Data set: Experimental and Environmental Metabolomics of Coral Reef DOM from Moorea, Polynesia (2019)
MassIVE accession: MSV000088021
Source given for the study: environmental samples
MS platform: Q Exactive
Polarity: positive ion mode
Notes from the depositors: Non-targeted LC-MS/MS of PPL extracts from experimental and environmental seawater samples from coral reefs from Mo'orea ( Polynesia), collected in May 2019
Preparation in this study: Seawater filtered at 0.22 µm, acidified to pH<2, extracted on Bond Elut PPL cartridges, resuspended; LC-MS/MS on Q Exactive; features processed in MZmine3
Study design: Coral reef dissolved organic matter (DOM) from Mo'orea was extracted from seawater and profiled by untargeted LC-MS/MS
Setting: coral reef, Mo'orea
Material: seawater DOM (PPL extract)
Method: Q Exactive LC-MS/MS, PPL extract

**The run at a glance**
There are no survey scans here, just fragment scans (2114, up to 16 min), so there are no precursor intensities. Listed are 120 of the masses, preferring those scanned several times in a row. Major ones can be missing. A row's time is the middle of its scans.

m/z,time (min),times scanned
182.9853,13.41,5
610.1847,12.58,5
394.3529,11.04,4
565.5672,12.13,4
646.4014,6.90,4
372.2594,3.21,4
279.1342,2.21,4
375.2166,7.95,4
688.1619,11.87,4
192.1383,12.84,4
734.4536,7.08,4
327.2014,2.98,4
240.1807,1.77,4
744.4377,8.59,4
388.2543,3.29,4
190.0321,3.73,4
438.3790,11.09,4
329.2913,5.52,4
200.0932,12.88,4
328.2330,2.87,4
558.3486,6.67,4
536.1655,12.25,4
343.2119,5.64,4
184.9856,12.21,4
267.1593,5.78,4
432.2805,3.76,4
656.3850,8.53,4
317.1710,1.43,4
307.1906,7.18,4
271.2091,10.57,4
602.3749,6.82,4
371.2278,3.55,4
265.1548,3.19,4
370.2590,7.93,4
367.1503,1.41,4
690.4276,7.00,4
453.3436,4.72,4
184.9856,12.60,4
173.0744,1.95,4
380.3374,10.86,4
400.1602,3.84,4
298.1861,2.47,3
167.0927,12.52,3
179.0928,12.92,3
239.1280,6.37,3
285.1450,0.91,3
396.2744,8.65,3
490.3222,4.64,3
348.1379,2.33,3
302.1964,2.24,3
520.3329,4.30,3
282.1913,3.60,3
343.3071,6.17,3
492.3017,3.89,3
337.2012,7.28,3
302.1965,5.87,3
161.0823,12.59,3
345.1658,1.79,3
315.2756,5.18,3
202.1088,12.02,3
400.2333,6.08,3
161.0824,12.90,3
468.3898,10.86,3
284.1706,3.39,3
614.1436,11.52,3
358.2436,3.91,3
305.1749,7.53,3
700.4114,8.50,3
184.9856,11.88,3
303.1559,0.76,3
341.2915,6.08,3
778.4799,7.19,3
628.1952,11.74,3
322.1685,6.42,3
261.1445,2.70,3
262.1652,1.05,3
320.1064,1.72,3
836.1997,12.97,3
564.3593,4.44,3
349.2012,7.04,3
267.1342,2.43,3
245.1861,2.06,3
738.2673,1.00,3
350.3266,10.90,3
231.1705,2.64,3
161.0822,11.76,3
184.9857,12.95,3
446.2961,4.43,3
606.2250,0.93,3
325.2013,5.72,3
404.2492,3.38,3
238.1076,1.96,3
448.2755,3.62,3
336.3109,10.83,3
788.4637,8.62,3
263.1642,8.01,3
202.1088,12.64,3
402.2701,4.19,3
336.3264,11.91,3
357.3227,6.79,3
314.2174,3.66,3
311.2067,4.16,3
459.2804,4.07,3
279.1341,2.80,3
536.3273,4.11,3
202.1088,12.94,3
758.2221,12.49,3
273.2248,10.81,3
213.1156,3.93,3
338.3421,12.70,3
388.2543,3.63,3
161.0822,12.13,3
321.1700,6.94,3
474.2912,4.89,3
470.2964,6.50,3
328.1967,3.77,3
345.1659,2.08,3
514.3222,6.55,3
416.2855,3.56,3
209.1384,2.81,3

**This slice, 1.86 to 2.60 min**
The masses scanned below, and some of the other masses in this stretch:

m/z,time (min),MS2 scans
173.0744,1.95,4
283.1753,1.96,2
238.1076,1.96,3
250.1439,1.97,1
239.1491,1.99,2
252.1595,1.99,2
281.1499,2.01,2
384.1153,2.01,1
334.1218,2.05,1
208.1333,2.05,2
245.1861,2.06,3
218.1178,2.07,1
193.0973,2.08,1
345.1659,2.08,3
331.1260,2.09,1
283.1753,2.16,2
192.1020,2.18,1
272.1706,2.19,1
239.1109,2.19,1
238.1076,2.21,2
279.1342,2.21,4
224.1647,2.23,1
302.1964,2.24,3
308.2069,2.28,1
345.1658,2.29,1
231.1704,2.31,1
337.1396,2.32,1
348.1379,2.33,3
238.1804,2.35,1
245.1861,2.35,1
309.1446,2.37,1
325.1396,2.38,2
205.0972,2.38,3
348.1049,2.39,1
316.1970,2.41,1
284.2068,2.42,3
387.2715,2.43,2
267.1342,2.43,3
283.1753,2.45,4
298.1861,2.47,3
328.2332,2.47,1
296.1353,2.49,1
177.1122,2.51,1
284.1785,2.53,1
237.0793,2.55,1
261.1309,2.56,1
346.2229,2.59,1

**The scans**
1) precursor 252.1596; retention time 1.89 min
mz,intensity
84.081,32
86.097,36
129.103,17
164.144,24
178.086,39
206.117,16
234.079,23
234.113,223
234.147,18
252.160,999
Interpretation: Tentative composition C14H22NO3+.

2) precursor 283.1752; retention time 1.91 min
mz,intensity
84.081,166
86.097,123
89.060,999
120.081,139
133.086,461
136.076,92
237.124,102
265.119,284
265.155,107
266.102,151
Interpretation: By mass alone: 136.076 C8H10NO+, 133.086 C6H13O3+, 120.081 C8H10N+, 89.060 C4H9O2+, 86.097 C5H12N+, 84.081 C5H10N+. Possible markers: 133.086 (polyethylene glycol unit), 89.060 (polyethylene glycol unit), 84.081 (lysine or pipecolate immonium).

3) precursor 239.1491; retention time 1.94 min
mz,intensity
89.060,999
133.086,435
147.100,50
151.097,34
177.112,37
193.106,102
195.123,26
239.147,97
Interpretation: [M+H]+ of C10H22O6, probably pentaethylene glycol, OCCOCCOCCOCCOCCO. Likely class: Organooxygen compounds.
Structure candidates for C10H22O6 [M+H]+, most likely first: pentaethylene glycol, OCCOCCOCCOCCOCCO (84%); not listed (16%)
Assigned peaks: 239.147 C10H23O6+ (precursor); 133.086 C6H13O3+ (piece *CCOCCOCCO); 89.060 C4H9O2+ (piece *CCOCCO)

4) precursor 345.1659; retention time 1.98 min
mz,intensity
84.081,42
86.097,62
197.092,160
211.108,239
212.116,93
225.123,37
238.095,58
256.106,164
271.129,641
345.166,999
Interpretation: Likely formula C15H24N2O7 ([M+H]+, ion C15H25N2O7+). Likely class: Carboxylic acids and derivatives.
Assigned peaks: 345.166 C15H25N2O7+ (precursor); 271.129 C12H19N2O5+ (loss of C3H6O2); 256.106 C11H16N2O5+•; 225.123 C11H17N2O3+ (loss of C4H8O4); 212.116 C10H16N2O3+•; 211.108 C10H15N2O3+ (loss of C5H10O4); 197.092 C9H13N2O3+ (loss of C6H12O4); 86.097 C5H12N+; 84.081 C5H10N+

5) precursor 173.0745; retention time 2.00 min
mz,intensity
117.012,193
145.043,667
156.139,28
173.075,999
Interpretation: Likely formula C7H12N2OS ([M+H]+, ion C7H13N2OS+).
Assigned peaks: 173.075 C7H13N2OS+ (precursor); 145.043 C5H9N2OS+ (loss of C2H4); 117.012 C3H5N2OS+ (loss of C4H8)

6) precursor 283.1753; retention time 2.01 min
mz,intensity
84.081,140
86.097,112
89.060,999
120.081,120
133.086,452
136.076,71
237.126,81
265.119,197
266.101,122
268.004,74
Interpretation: By mass alone: 136.076 C8H10NO+, 133.086 C6H13O3+, 120.081 C8H10N+, 89.060 C4H9O2+, 86.097 C5H12N+, 84.081 C5H10N+. Possible markers: 133.086 (polyethylene glycol unit), 89.060 (polyethylene glycol unit).

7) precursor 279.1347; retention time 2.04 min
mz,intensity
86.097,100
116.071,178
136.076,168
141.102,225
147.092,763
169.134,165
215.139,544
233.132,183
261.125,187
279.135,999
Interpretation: Likely formula C14H18N2O4 ([M+H]+, ion C14H19N2O4+).
Assigned peaks: 279.135 C14H19N2O4+ (precursor); 147.092 C9H11N2+ (loss of C5H8O4); 141.102 C7H13N2O+ (loss of C7H6O3); 136.076 C8H10NO+ (loss of C6H9NO3); 116.071 C5H10NO2+ (loss of C9H9NO2); 86.097 C5H12N+ (loss of C9H7NO4)

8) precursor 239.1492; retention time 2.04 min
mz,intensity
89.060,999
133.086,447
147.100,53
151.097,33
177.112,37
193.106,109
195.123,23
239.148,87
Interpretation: [M+H]+ of C10H22O6, probably pentaethylene glycol, OCCOCCOCCOCCOCCO. Likely class: Organooxygen compounds.
Structure candidates for C10H22O6 [M+H]+, most likely first: pentaethylene glycol, OCCOCCOCCOCCOCCO (89%); not listed (11%)
Assigned peaks: 239.148 C10H23O6+ (precursor); 133.086 C6H13O3+ (piece *CCOCCOCCO); 89.060 C4H9O2+ (piece *CCOCCO)

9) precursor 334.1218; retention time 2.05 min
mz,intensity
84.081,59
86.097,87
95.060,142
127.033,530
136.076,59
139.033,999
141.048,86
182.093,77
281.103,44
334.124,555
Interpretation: Ranked ion formulas (unconfirmed): C16H20N3O3S+, score 0.53. The first would be C16H19N3O3S as [M+H]+. If C16H20N3O3S+: assigned product ions: 182.093 C8H12N3O2+, 141.048 C6H9N2S+, 139.033 C6H7N2S+, 136.076 C8H10NO+, 127.033 C5H7N2S+, 95.060 C5H7N2+, 86.097 C5H12N+, 84.081 C5H10N+.

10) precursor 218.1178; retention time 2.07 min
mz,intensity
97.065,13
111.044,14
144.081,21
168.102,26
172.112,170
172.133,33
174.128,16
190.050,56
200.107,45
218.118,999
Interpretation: Likely formula C13H15NO2 ([M+H]+, ion C13H16NO2+).
Assigned peaks: 218.118 C13H16NO2+ (precursor); 200.107 C13H14NO+ (loss of H2O); 174.128 C12H16N+ (loss of CO2); 172.112 C12H14N+ (loss of CH2O2); 168.102 C9H14NO2+ (loss of C4H2); 144.081 C10H10N+ (loss of C3H6O2); 111.044 C6H7O2+ (loss of C7H9N); 97.065 C6H9O+ (loss of C7H7NO)

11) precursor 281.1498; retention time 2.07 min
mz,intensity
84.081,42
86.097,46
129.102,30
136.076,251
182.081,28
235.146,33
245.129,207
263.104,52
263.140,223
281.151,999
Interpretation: Ion formula C14H21N2O4+; adduct and structure open. This scan alone may not settle the call.
Assigned peaks: 281.151 C14H21N2O4+ (precursor); 263.140 C14H19N2O3+ (loss of H2O); 245.129 C14H17N2O2+ (loss of 2 H2O); 182.081 C9H12NO3+ (loss of C5H9NO); 136.076 C8H10NO+ (loss of C6H11NO3); 129.102 C6H13N2O+ (loss of C8H8O3); 86.097 C5H12N+ (loss of C9H9NO4); 84.081 C5H10N+ (loss of C9H11NO4)

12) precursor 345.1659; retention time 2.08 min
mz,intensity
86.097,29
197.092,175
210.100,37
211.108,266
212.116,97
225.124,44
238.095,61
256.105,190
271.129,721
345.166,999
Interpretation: Likely formula C15H24N2O7 ([M+H]+, ion C15H25N2O7+). Likely class: Carboxylic acids and derivatives.
Assigned peaks: 345.166 C15H25N2O7+ (precursor); 271.129 C12H19N2O5+ (loss of C3H6O2); 256.105 C11H16N2O5+•; 225.124 C11H17N2O3+ (loss of C4H8O4); 212.116 C10H16N2O3+•; 211.108 C10H15N2O3+ (loss of C5H10O4); 197.092 C9H13N2O3+ (loss of C6H12O4); 86.097 C5H12N+

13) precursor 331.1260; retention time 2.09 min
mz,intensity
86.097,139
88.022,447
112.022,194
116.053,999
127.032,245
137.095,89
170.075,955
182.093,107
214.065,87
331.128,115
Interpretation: Tentative composition C15H20N2NaO5+. This ion alone may not settle the call. Some main peaks are unassigned, so the spectrum may be mixed.

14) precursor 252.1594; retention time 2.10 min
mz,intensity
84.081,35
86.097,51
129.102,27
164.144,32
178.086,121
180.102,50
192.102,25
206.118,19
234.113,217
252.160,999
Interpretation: Tentative composition C14H22NO3+.
Assigned peaks: 252.160 C14H22NO3+ (precursor); 206.118 C12H16NO2+ (loss of C2H6O); 192.102 C11H14NO2+ (loss of C3H8O); 180.102 C10H14NO2+ (loss of C4H8O); 178.086 C10H12NO2+ (loss of C4H10O); 164.144 C11H18N+ (loss of C3H4O3); 86.097 C5H12N+ (loss of C9H10O3); 84.081 C5H10N+ (loss of C9H12O3)

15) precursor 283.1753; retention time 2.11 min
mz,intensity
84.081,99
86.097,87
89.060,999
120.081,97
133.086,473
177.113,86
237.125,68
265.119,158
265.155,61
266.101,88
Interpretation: By mass alone: 133.086 C6H13O3+, 120.081 C8H10N+, 89.060 C4H9O2+, 86.097 C5H12N+, 84.081 C5H10N+. Possible markers: 133.086 (polyethylene glycol unit), 89.060 (polyethylene glycol unit). Ranked ion formulas (unconfirmed): C12H27O7+, score 0.30. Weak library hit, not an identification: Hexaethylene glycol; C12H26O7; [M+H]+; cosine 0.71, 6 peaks.

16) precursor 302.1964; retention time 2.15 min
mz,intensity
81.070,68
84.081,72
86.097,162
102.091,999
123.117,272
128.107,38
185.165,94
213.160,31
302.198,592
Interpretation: Tentative composition C15H28NO5+.
Structure candidates for C15H27NO5 [M+H]+, most likely first: CC1(C)CC(OC(=O)CCC(=O)O)CC(C)(C)N1CCO (12%); CCON1C(C)(C)CC(OC(=O)CCC(=O)O)CC1(C)C (5%); not listed (83%)
Assigned peaks: 302.198 C15H28NO5+ (precursor); 123.117 C9H15+ (loss of C6H13NO5); 102.091 C5H12NO+; 86.097 C5H12N+; 84.081 C5H10N+; 81.070 C6H9+

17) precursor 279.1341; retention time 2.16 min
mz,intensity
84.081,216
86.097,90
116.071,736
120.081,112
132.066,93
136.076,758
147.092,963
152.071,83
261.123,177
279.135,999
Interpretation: Tentatively tyrosyl-proline, NC(Cc1ccc(O)cc1)C(=O)N1CCCC1C(=O)O or a related isomer (C14H18N2O4, [M+H]+). Likely class: Carboxylic acids and derivatives.
Assigned peaks: 279.135 C14H19N2O4+ (precursor); 261.123 C14H17N2O3+ (loss of H2O); 152.071 C8H10NO2+ (loss of C6H9NO2); 147.092 C9H11N2+ (loss of C5H8O4); 136.076 C8H10NO+ (loss of C6H9NO3); 132.066 C5H10NO3+ (loss of C9H9NO); 120.081 C8H10N+ (loss of C6H9NO4); 116.071 C5H10NO2+ (loss of C9H9NO2); 86.097 C5H12N+ (loss of C9H7NO4); 84.081 C5H10N+ (loss of C9H9NO4)

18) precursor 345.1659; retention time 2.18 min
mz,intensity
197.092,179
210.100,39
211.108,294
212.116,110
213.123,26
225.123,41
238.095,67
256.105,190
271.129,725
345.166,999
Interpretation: Likely formula C15H24N2O7 ([M+H]+, ion C15H25N2O7+). Likely class: Carboxylic acids and derivatives.
Assigned peaks: 345.166 C15H25N2O7+ (precursor); 271.129 C12H19N2O5+ (loss of C3H6O2); 256.105 C11H16N2O5+•; 225.123 C11H17N2O3+ (loss of C4H8O4); 212.116 C10H16N2O3+•; 211.108 C10H15N2O3+ (loss of C5H10O4); 197.092 C9H13N2O3+ (loss of C6H12O4)

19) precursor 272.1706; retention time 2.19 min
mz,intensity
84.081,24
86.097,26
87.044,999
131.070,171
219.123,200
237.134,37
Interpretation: Likely formula C10H22O7 ([M+NH4]+, ion C10H26NO7+).
Assigned peaks: 219.123 C10H19O5+ (loss of 2 H2O + NH3); 131.070 C6H11O3+; 87.044 C4H7O2+

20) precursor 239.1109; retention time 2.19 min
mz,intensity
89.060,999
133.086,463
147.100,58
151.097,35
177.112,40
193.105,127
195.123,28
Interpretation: Ion formula C12H16NO4+; adduct and structure open. Likely class: Carboxylic acids and derivatives. The selected precursor is its M+1 isotope peak.

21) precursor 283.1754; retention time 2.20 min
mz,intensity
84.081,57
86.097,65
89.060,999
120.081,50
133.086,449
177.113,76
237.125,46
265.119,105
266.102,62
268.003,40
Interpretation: By mass alone: 133.086 C6H13O3+, 120.081 C8H10N+, 89.060 C4H9O2+, 86.097 C5H12N+, 84.081 C5H10N+. Possible markers: 133.086 (polyethylene glycol unit), 89.060 (polyethylene glycol unit). Ranked ion formulas (unconfirmed): C12H27O7+, score 0.23. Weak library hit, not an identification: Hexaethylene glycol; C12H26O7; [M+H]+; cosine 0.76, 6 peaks.

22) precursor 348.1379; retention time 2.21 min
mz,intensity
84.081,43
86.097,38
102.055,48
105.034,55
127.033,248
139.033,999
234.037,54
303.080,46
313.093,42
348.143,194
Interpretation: Ranked ion formulas (unconfirmed): C17H22N3O3S+, score 0.83. The first would be C17H21N3O3S as [M+H]+. If C17H22N3O3S+: fragments: 303.080 C15H15N2O3S+, 234.037 C15H8NS+, 139.033 C6H7N2S+, 127.033 C5H7N2S+, 105.034 C7H5O+, 102.055 C4H8NO2+, 84.081 C5H10N+.

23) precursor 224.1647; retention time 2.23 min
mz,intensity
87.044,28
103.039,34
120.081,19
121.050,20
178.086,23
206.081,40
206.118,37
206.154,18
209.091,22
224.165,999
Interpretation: Tentative composition C13H22NO2+.

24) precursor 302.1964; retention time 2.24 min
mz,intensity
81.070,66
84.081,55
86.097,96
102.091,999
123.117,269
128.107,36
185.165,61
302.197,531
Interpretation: Tentatively CC1(C)CC(OC(=O)CCC(=O)O)CC(C)(C)N1CCO or a related isomer (C15H27NO5, [M+H]+).
Structure candidates for C15H27NO5 [M+H]+, most likely first: CC1(C)CC(OC(=O)CCC(=O)O)CC(C)(C)N1CCO (33%); CC1(C)CC(O)CC(C)(C)N1CCOC(=O)CCC(=O)O (7%); CCON1C(C)(C)CC(OC(=O)CCC(=O)O)CC1(C)C (3%); not listed (57%)
Assigned peaks: 302.197 C15H28NO5+ (precursor); 123.117 C9H15+ (loss of C6H13NO5); 102.091 C5H12NO+; 86.097 C5H12N+; 84.081 C5H10N+; 81.070 C6H9+

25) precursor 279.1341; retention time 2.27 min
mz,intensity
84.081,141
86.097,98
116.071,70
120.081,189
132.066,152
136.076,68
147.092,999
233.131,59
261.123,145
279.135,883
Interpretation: Ion formula C14H19N2O4+; adduct and structure open. Likely class: Carboxylic acids and derivatives. This scan alone may not settle the call.
Assigned peaks: 279.135 C14H19N2O4+ (precursor); 261.123 C14H17N2O3+ (loss of H2O); 147.092 C9H11N2+ (loss of C5H8O4); 136.076 C8H10NO+ (loss of C6H9NO3); 132.066 C5H10NO3+ (loss of C9H9NO); 120.081 C8H10N+ (loss of C6H9NO4); 116.071 C5H10NO2+ (loss of C9H9NO2); 86.097 C5H12N+ (loss of C9H7NO4); 84.081 C5H10N+ (loss of C9H9NO4)

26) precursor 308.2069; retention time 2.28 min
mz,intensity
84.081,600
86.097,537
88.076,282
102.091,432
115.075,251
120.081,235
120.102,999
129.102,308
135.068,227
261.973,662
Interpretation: By mass alone: 129.102 C6H13N2O+, 120.102 C5H14NO2+, 115.075 C6H11O2+, 102.091 C5H12NO+, 88.076 C4H10NO+, 86.097 C5H12N+, 84.081 C5H10N+. Possible markers: 86.097 (leucine or isoleucine immonium), 84.081 (lysine or pipecolate immonium).

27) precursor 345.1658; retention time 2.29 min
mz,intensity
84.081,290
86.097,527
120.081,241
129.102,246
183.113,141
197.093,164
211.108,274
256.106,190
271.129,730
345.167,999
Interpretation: Likely formula C15H24N2O7 ([M+H]+, ion C15H25N2O7+). This scan alone may not settle the call.
Assigned peaks: 345.167 C15H25N2O7+ (precursor); 271.129 C12H19N2O5+ (loss of C3H6O2); 256.106 C11H16N2O5+•; 211.108 C10H15N2O3+ (loss of C5H10O4); 197.093 C9H13N2O3+ (loss of C6H12O4); 183.113 C9H15N2O2+ (loss of C6H10O5); 129.102 C6H13N2O+; 120.081 C8H10N+; 86.097 C5H12N+; 84.081 C5H10N+

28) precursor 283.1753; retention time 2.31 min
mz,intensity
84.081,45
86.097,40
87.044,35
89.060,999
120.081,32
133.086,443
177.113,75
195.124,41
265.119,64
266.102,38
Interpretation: [M+H]+ of C12H26O7, probably Hexaethylene glycol, OCCOCCOCCOCCOCCOCCO. This scan alone may not settle the call.
Structure candidates for C12H26O7 [M+H]+, most likely first: Hexaethylene glycol, OCCOCCOCCOCCOCCOCCO (73%); not listed (27%)
Assigned peaks: 177.113 C8H17O4+ (piece *CCOCCOCCOCCO); 133.086 C6H13O3+ (piece *CCOCCOCCO); 89.060 C4H9O2+ (piece *CCOCCO)

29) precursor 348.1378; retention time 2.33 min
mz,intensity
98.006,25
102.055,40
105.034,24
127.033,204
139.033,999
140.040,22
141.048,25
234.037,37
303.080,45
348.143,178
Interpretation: Ranked ion formulas (unconfirmed): C17H22N3O3S+, score 0.84. The first would be C17H21N3O3S as [M+H]+. If C17H22N3O3S+: fragments: 303.080 C15H15N2O3S+, 139.033 C6H7N2S+, 127.033 C5H7N2S+.

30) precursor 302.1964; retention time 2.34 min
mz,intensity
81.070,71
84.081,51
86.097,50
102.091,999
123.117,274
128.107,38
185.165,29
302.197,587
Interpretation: Tentatively CC1(C)CC(OC(=O)CCC(=O)O)CC(C)(C)N1CCO or a related isomer (C15H27NO5, [M+H]+).
Structure candidates for C15H27NO5 [M+H]+, most likely first: CC1(C)CC(OC(=O)CCC(=O)O)CC(C)(C)N1CCO (34%); CC1(C)CC(O)CC(C)(C)N1CCOC(=O)CCC(=O)O (7%); CCON1C(C)(C)CC(OC(=O)CCC(=O)O)CC1(C)C (3%); not listed (56%)
Assigned peaks: 302.197 C15H28NO5+ (precursor); 123.117 C9H15+ (loss of C6H13NO5); 102.091 C5H12NO+; 86.097 C5H12N+; 84.081 C5H10N+; 81.070 C6H9+

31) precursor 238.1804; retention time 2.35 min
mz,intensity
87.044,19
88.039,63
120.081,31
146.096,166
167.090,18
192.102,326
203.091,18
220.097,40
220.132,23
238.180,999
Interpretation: By mass alone: 120.081 C8H10N+, 88.039 C3H6NO2+, 87.044 C4H7O2+.

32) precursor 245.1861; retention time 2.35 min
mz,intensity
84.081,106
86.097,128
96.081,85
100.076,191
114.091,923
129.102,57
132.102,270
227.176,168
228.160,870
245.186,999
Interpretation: Tentatively N-(6-aminohexanoyl)-6-aminohexanoic acid, NCCCCCC(=O)NCCCCCC(=O)O or a related isomer (C12H24N2O3, [M+H]+).
Structure candidates for C12H24N2O3 [M+H]+, most likely first: N-(6-aminohexanoyl)-6-aminohexanoic acid, NCCCCCC(=O)NCCCCCC(=O)O (37%); not listed (63%)
Assigned peaks: 245.186 C12H25N2O3+ (precursor); 228.160 C12H22NO3+ (loss of NH3); 227.176 C12H23N2O2+ (loss of H2O); 132.102 C6H14NO2+ (loss of C6H11NO); 129.102 C6H13N2O+ (loss of C6H12O2); 114.091 C6H12NO+ (loss of C6H13NO2); 100.076 C5H10NO+ (loss of C7H15NO2); 96.081 C6H10N+ (loss of C6H15NO3); 86.097 C5H12N+ (loss of C7H13NO3); 84.081 C5H10N+ (loss of C7H15NO3)

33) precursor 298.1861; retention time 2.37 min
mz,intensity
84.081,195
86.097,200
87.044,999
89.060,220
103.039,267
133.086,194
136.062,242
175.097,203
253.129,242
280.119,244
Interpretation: Tentative composition C12H28NO7+.
Assigned peaks: 253.129 C10H21O7+ (loss of C2H7N); 133.086 C6H13O3+ (loss of C6H15NO4); 103.039 C4H7O3+; 89.060 C4H9O2+; 87.044 C4H7O2+; 86.097 C5H12N+; 84.081 C5H10N+

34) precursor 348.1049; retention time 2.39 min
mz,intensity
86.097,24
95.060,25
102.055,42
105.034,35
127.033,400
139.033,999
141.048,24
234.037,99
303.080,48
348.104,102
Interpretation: Tentative composition C13H22N3O4S2+.
Assigned peaks: 348.104 C13H22N3O4S2+ (precursor); 234.037 C7H12N3O2S2+ (loss of C6H10O2); 139.033 C6H7N2S+; 127.033 C5H7N2S+; 102.055 C4H8NO2+

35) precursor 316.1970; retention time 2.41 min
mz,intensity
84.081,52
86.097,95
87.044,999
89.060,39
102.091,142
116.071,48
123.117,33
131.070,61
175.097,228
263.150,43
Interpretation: Tentative composition C12H30NO8+. This ion alone may not settle the call.
Assigned peaks: 263.150 C12H23O6+ (loss of 2 H2O + NH3); 131.070 C6H11O3+; 116.071 C5H10NO2+; 102.091 C5H12NO+; 87.044 C4H7O2+; 86.097 C5H12N+; 84.081 C5H10N+

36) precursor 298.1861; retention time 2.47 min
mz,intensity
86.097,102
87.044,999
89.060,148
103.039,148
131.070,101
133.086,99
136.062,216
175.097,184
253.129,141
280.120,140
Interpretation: Likely formula C12H24O7 ([M+NH4]+, ion C12H28NO7+).
Structure candidates for C12H24O7 [M+NH4]+, most likely first: O=CCOCCOCCOCCOCCOCCO (7%); 1,4,7,10,13,16-hexaoxacyclooctadecan-2-ol, OC1COCCOCCOCCOCCOCCO1 (5%); not listed (88%)
Assigned peaks: 253.129 C10H21O7+ (loss of C2H7N); 133.086 C6H13O3+ (loss of C6H15NO4); 131.070 C6H11O3+; 103.039 C4H7O3+; 89.060 C4H9O2+; 87.044 C4H7O2+

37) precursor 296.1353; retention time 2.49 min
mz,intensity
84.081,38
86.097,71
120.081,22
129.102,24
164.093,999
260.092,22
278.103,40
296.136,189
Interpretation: Likely formula C12H17N5O4 ([M+H]+, ion C12H18N5O4+). Likely class: Purine nucleosides.
Structure candidates for C12H17N5O4 [M+H]+, most likely first: N6,N6-Dimethyladenosine, CN(C)c1ncnc2c1ncn2C1OC(CO)C(O)C1O (11%); n6-ethyladenosine, CCNc1ncnc2c1ncn2C1OC(CO)C(O)C1O (7%); not listed (82%)
Assigned peaks: 296.136 C12H18N5O4+ (precursor); 164.093 C7H10N5+ (loss of C5H8O4); 86.097 C5H12N+

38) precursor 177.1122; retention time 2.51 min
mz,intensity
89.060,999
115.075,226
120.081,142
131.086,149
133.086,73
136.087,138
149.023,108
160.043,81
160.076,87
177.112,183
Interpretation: The ion at 89.060 would be the monomer if this is a proton-bound dimer. By mass alone: 136.087 C7H10N3+, 133.086 C6H13O3+, 120.081 C8H10N+, 115.075 C6H11O2+, 89.060 C4H9O2+. Possible markers: 89.060 (polyethylene glycol unit). Ranked ion formulas (unconfirmed): C8H17O4+, score 0.22.

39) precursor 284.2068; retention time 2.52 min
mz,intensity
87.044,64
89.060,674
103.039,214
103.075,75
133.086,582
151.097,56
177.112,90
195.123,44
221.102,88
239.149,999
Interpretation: Tentatively 3,6,9,12,15-Pentaoxaheptadecan-1-ol, CCOCCOCCOCCOCCOCCO (C12H26O6, [M+NH4]+). Likely class: Organooxygen compounds.
Structure candidates for C12H26O6 [M+NH4]+, most likely first: 3,6,9,12,15-Pentaoxaheptadecan-1-ol, CCOCCOCCOCCOCCOCCO (53%); not listed (47%)
Assigned peaks: 239.149 C10H23O6+ (loss of C2H7N); 195.123 C8H19O5+ (loss of C4H11NO); 151.097 C6H15O4+ (loss of C6H15NO2); 133.086 C6H13O3+; 103.075 C5H11O2+; 103.039 C4H7O3+; 89.060 C4H9O2+; 87.044 C4H7O2+

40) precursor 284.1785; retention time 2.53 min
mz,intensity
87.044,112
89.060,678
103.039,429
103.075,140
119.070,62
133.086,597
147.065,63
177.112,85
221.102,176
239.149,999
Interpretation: [M+H]+ of C12H26O7, probably Hexaethylene glycol, OCCOCCOCCOCCOCCOCCO. The selected precursor is its M+1 isotope peak.

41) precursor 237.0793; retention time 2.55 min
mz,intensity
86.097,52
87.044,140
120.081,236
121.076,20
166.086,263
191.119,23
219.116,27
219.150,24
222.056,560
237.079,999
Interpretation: By mass alone: 120.081 C8H10N+, 87.044 C4H7O2+. Possible markers: 120.081 (phenylalanine immonium).

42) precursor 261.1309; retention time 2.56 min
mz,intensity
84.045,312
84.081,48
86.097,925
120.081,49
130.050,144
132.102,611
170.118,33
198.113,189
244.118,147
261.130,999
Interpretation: By mass alone: 132.102 C6H14NO2+, 120.081 C8H10N+, 86.097 C5H12N+, 84.081 C5H10N+, 84.045 C4H6NO+. Possible markers: 86.097 (leucine or isoleucine immonium), 84.045 (glutamate or glutamine fragment).

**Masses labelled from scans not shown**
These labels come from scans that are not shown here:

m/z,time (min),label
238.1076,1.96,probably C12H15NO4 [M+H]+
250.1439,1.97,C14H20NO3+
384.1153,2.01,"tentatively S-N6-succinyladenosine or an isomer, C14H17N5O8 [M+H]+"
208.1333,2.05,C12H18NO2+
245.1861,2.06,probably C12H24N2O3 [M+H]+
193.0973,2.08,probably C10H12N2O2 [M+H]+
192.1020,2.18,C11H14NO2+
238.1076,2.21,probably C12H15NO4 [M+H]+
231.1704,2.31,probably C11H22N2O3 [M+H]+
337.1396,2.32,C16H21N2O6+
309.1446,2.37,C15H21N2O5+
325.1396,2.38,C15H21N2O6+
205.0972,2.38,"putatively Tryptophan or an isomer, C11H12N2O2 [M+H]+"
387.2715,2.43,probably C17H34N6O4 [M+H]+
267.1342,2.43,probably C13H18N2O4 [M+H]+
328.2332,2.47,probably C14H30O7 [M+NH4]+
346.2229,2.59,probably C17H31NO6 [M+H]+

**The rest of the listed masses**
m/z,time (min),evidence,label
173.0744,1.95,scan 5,probably C7H12N2OS [M+H]+
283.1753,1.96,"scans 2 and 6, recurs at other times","unknown (perhaps background, or a peak's tail)"
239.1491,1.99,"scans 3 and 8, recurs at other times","likely pentaethylene glycol, C10H22O6 [M+H]+, usually a lab contaminant (perhaps background, or a peak's tail)"
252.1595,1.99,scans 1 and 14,tentatively C14H22NO3+
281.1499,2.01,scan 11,probably C14H21N2O4+
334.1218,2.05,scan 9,unknown
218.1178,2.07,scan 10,probably C13H15NO2 [M+H]+
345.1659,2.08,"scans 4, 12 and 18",probably C15H24N2O7 [M+H]+
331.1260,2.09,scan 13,tentatively C15H20N2NaO5+ (the spectrum may be mixed)
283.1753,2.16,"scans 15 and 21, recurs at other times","unknown (perhaps background, or a peak's tail)"
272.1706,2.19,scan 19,probably C10H22O7 [M+NH4]+
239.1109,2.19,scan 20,perhaps an isotope peak of C12H16NO4+
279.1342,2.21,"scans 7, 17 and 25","tentatively tyrosyl-proline or an isomer, C14H18N2O4 [M+H]+"
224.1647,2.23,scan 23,tentatively C13H22NO2+
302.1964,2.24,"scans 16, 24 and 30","tentatively CC1(C)CC(OC(=O)CCC(=O)O)CC(C)(C)N1CCO or an isomer, C15H27NO5 [M+H]+, usually a lab contaminant"
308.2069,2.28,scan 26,unknown
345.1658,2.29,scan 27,probably C15H24N2O7 [M+H]+
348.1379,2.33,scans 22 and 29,unknown
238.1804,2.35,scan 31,unknown
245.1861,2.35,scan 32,"tentatively N-(6-aminohexanoyl)-6-aminohexanoic acid or an isomer, C12H24N2O3 [M+H]+, usually a lab contaminant"
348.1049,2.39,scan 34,tentatively C13H22N3O4S2+
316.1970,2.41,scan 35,tentatively C12H30NO8+
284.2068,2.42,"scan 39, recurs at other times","tentatively 3,6,9,12,15-Pentaoxaheptadecan-1-ol, C12H26O6 [M+NH4]+, usually a lab contaminant (perhaps background, or a peak's tail)"
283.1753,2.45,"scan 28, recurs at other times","likely Hexaethylene glycol, C12H26O7 [M+H]+, usually a lab contaminant (perhaps background, or a peak's tail)"
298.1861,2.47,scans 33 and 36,probably C12H24O7 [M+NH4]+
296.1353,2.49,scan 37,probably C12H17N5O4 [M+H]+
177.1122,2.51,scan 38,unknown
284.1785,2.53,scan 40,perhaps an isotope peak of C12H27O7+
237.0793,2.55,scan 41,unknown
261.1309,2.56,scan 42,unknown